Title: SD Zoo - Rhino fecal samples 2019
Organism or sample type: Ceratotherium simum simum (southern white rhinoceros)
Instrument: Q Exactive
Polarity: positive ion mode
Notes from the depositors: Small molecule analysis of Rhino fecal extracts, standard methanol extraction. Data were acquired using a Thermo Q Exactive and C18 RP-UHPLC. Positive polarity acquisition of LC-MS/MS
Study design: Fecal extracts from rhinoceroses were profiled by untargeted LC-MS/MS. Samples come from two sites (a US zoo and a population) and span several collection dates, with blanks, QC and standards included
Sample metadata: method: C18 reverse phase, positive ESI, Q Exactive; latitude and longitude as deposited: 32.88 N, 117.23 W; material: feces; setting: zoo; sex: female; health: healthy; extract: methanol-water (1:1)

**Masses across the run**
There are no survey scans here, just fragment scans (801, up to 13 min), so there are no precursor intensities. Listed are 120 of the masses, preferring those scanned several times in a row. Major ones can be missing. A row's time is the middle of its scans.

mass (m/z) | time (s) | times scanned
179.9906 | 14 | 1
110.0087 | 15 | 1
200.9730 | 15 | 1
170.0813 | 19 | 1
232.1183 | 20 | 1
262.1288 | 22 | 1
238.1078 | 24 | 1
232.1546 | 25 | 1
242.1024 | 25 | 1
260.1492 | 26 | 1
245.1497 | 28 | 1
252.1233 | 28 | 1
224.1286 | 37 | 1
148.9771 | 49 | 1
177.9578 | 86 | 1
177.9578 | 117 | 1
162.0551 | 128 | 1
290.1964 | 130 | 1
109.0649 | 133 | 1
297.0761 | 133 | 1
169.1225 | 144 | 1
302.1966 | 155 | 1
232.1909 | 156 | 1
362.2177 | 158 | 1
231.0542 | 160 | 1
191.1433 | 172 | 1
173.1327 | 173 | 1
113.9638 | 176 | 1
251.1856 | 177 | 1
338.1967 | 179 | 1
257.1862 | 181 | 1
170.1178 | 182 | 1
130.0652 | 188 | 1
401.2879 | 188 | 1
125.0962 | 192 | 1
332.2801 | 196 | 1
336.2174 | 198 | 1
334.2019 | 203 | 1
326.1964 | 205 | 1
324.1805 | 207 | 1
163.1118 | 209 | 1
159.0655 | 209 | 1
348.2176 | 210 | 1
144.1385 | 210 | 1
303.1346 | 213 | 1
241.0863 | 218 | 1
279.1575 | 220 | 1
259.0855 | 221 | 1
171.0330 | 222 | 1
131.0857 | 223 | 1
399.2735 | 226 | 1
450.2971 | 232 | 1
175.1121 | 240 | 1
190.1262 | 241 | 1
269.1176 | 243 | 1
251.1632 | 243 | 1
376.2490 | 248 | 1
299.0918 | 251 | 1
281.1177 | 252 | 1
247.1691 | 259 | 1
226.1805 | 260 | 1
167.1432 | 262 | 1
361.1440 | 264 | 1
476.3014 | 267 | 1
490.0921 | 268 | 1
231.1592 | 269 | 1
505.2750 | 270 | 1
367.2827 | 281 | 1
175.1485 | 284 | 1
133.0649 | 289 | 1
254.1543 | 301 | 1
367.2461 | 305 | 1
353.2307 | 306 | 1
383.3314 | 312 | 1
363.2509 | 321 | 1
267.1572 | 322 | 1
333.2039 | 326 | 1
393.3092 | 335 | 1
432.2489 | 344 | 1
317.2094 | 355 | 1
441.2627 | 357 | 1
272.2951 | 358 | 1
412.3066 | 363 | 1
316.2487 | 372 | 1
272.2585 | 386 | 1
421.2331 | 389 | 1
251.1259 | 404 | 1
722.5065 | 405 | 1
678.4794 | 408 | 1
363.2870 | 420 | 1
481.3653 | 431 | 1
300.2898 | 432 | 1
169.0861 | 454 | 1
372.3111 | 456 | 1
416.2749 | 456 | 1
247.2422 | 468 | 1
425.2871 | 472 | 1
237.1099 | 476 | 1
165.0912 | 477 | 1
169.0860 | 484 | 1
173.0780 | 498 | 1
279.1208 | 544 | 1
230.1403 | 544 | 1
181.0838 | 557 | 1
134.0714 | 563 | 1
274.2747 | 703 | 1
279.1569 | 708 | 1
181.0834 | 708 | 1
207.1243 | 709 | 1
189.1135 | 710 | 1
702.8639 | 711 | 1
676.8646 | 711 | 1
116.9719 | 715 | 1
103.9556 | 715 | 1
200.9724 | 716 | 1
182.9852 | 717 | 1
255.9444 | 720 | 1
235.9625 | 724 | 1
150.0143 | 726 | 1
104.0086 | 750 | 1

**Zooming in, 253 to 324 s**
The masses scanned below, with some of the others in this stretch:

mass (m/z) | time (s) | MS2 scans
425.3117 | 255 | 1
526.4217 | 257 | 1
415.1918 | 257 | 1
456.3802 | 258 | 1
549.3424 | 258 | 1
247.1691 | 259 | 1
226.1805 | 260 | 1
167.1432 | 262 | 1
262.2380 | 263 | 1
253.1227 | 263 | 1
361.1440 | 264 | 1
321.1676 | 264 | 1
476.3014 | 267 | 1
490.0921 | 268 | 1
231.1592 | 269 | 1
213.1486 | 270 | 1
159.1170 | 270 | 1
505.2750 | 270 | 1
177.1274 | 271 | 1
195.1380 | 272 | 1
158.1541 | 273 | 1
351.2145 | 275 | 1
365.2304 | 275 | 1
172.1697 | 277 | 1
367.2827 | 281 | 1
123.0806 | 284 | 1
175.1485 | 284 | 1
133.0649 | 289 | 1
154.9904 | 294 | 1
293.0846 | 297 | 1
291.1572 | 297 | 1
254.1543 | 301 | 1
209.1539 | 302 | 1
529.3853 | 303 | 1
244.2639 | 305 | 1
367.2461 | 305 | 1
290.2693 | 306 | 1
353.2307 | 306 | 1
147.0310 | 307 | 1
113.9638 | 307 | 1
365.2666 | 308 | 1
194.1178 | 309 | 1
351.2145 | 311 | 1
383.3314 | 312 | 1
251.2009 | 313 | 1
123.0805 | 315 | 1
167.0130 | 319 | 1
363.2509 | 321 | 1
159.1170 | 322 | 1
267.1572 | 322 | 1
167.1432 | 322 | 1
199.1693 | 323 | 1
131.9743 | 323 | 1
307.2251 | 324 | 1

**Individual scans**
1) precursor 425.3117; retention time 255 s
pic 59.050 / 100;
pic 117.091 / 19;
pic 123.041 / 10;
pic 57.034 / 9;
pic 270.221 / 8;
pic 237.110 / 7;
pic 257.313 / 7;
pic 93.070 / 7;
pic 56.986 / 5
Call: PPG (7), CC(O)COC(C)COC(C)COC(C)COC(C)COC(C)COC(C)CO; C21H44O8, [M+H]+. No standard was run. Likely class: Organooxygen compounds.
Structure candidates for C21H44O8 [M+H]+, most likely first: PPG (7), CC(O)COC(C)COC(C)COC(C)COC(C)COC(C)COC(C)CO, p=0.94; none of these, p=0.06

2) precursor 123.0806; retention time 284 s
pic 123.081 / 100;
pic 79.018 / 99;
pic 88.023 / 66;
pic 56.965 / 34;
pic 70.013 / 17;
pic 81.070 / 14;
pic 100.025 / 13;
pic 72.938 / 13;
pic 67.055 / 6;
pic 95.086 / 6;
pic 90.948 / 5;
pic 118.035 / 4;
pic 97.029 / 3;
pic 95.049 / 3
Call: Losses from the precursor: C2H2O to 81.070. Likely formula C8H10O ([M+H]+, ion C8H11O+).

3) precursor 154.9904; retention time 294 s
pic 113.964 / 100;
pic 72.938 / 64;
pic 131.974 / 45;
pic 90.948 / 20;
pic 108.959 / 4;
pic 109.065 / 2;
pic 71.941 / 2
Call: Likely inorganic or metal-containing ion.

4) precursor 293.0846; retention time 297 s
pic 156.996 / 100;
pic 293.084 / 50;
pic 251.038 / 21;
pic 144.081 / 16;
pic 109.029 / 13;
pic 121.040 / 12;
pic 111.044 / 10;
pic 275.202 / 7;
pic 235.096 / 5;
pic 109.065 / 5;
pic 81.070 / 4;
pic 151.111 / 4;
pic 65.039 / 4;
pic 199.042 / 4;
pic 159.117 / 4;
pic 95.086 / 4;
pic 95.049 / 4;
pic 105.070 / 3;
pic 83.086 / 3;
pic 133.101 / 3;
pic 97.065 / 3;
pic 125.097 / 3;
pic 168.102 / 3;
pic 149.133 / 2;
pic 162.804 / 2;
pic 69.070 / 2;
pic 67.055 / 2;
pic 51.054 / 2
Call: Losses from the precursor: C3H6 to 251.038. [M+H]+ of C15H16O4S, probably 4-((4-Isopropoxyphenyl)sulfonyl)phenol, CC(C)Oc1ccc(S(=O)(=O)c2ccc(O)cc2)cc1. Likely class: Benzene and substituted derivatives.
Structure candidates for C15H16O4S [M+H]+, most likely first: 4-((4-Isopropoxyphenyl)sulfonyl)phenol, CC(C)Oc1ccc(S(=O)(=O)c2ccc(O)cc2)cc1, p=0.81; none of these, p=0.19

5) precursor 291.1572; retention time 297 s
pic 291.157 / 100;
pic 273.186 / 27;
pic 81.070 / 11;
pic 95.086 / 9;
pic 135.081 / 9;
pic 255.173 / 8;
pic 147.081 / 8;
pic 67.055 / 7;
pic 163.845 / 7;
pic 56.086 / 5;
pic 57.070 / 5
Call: The ion is C15H24NaO4+. This ion alone may not settle the call.

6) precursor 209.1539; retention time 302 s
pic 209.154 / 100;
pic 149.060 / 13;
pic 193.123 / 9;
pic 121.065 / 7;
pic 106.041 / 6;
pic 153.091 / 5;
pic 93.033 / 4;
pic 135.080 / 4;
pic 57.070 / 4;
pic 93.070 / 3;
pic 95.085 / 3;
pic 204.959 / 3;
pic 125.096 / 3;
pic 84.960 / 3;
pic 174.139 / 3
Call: Losses from the precursor: C4H8 to 153.091. Likely formula C13H20O2 ([M+H]+, ion C13H21O2+).

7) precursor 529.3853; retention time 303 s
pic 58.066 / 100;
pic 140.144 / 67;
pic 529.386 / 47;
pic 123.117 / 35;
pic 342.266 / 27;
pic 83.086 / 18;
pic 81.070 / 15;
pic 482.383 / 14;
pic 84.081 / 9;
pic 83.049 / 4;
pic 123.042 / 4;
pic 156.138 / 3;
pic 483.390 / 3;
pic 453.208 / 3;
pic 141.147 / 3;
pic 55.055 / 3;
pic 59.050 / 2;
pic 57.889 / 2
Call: Likely formula C28H52N2O7 ([M+H]+, ion C28H53N2O7+).

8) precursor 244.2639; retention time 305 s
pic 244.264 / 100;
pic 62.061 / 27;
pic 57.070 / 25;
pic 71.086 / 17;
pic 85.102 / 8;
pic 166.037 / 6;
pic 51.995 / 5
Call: The ion is C15H34NO+.

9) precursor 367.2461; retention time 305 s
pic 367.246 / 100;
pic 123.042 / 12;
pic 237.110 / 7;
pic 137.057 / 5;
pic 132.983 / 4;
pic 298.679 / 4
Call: Ion formula probably C19H36NaO5+.

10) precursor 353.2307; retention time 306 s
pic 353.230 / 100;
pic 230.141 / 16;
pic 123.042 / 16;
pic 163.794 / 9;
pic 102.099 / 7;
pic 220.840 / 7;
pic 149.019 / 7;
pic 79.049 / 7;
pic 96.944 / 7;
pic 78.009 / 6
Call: Ion formula probably C18H34NaO5+. A better scan would help confirm this.

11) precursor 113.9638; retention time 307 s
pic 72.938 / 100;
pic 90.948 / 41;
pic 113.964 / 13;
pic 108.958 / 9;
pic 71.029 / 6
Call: Reads as iron adduct ion (FeC2H4NO+).

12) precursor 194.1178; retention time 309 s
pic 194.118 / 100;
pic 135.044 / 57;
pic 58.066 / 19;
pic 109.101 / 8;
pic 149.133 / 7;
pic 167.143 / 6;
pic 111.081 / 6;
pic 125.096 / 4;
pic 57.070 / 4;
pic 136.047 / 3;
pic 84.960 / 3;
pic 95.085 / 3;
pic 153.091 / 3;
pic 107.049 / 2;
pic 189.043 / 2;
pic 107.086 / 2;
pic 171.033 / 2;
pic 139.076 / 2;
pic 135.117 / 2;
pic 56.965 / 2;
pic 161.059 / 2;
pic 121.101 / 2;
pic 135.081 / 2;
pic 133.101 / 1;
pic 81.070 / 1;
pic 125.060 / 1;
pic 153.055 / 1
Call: Losses from the precursor: C3H9N to 135.044. Likely formula C11H16NO2 ([M]+, ion C11H16NO2+).
Structure candidates for C11H16NO2 [M]+, most likely first: (4-carboxyphenyl)methyl-trimethylazanium, C[N+](C)(C)Cc1ccc(C(=O)O)cc1, p=0.46; none of these, p=0.54

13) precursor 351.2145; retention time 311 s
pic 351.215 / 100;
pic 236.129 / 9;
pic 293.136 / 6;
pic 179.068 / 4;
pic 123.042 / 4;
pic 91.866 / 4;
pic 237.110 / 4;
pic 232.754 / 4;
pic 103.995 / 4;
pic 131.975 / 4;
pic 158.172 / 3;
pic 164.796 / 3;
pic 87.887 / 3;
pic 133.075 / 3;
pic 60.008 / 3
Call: Ion formula probably C18H32NaO5+. This ion alone may not settle the call.

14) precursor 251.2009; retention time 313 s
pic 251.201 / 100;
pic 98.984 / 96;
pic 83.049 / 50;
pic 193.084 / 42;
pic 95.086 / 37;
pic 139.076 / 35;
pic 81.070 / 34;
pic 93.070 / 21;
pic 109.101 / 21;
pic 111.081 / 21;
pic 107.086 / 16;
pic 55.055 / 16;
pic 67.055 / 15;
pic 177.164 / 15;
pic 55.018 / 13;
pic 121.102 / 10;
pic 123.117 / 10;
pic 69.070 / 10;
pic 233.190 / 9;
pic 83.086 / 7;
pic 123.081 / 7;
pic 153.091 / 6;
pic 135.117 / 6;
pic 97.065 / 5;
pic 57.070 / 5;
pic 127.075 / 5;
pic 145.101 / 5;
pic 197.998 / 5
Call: The ion is C16H27O2+.

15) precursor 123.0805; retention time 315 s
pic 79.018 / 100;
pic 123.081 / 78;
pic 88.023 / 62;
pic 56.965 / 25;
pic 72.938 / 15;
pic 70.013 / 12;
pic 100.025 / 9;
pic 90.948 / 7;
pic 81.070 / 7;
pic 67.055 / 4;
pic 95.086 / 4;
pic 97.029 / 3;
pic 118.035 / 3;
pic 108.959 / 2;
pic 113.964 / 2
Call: Likely formula C8H10O ([M+H]+, ion C8H11O+).

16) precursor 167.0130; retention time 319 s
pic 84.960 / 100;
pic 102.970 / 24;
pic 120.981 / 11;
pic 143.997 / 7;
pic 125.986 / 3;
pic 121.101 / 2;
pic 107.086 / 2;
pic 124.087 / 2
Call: Likely inorganic or metal-containing ion.

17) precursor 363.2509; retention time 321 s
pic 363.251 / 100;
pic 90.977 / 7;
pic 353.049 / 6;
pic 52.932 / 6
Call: Ion formula probably C20H36NaO4+.

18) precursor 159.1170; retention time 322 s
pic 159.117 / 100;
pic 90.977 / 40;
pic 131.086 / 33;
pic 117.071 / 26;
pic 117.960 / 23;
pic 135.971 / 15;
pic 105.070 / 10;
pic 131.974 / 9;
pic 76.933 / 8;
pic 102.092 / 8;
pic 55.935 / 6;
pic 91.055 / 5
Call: Losses from the precursor: C2H4 to 131.086, C3H6 to 117.071, C5H8 to 91.055. The ion is C12H15+. A better scan would help confirm this.

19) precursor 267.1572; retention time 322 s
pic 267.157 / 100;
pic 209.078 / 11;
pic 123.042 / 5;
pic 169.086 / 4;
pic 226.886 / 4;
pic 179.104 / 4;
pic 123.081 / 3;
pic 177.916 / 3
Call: Ion formula probably C13H24NaO4+.

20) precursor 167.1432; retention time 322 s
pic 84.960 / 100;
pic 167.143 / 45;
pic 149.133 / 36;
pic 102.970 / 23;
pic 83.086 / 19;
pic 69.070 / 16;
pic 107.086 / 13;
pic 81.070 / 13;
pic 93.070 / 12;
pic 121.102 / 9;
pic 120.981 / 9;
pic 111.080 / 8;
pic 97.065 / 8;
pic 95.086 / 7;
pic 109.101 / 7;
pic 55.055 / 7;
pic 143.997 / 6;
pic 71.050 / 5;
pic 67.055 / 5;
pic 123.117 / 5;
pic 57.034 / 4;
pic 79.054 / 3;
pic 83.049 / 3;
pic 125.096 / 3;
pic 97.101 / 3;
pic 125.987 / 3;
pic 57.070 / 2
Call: Losses from the precursor: H2O to 149.133. The ion is C11H19O+.

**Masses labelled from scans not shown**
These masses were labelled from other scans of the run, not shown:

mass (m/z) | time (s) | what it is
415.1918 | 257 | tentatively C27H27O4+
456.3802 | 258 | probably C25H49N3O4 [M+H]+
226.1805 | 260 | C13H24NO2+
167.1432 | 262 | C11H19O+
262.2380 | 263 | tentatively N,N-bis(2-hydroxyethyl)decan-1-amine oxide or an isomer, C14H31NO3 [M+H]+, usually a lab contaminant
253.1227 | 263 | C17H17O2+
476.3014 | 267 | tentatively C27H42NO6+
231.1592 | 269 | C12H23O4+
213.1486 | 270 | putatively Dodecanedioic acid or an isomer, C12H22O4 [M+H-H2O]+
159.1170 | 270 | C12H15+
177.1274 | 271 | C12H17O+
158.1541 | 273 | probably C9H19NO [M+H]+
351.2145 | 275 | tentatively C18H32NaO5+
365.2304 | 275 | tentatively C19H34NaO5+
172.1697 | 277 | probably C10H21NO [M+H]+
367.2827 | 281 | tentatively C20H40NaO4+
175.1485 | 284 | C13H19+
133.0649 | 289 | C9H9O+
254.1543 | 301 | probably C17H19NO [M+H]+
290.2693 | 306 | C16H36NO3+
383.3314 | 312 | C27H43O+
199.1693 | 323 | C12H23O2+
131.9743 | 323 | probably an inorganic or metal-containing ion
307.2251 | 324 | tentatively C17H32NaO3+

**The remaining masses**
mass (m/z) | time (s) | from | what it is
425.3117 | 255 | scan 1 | PPG (7), C21H44O8 [M+H]+, usually a lab contaminant
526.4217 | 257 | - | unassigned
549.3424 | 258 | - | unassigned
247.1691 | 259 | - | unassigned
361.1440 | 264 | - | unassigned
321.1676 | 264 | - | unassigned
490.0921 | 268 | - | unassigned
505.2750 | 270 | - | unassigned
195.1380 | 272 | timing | probably [M+H-2H2O]+ of the molecule that gives 213.1486 (putatively Dodecanedioic acid or an isomer)
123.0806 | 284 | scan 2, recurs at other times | probably C8H10O [M+H]+ (perhaps background, or a peak's tail)
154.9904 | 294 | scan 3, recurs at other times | probably an inorganic or metal-containing ion (perhaps background, or a peak's tail)
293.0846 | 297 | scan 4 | likely 4-((4-Isopropoxyphenyl)sulfonyl)phenol, C15H16O4S [M+H]+, usually a lab contaminant
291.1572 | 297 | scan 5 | probably C15H24NaO4+
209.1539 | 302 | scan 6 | probably C13H20O2 [M+H]+
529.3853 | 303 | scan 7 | probably C28H52N2O7 [M+H]+
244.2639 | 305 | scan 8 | C15H34NO+
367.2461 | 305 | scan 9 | tentatively C19H36NaO5+
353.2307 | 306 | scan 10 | tentatively C18H34NaO5+
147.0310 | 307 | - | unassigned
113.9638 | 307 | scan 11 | probably an iron adduct ion
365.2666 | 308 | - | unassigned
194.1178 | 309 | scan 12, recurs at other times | probably C11H16NO2 [M]+ (perhaps background, or a peak's tail)
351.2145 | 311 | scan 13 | tentatively C18H32NaO5+
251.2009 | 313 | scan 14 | C16H27O2+
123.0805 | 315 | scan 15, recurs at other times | probably C8H10O [M+H]+ (perhaps background, or a peak's tail)
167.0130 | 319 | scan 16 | probably an inorganic or metal-containing ion
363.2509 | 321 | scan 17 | tentatively C20H36NaO4+
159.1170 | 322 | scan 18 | probably C12H15+
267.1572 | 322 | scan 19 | tentatively C13H24NaO4+
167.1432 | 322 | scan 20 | probably C11H19O+

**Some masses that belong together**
- At 270 s, 2 masses probably come from one molecule, putatively Dodecanedioic acid or an isomer (C12H22O4): 213.1486 [M+H-H2O]+ and 195.1380 [M+H-2H2O]+.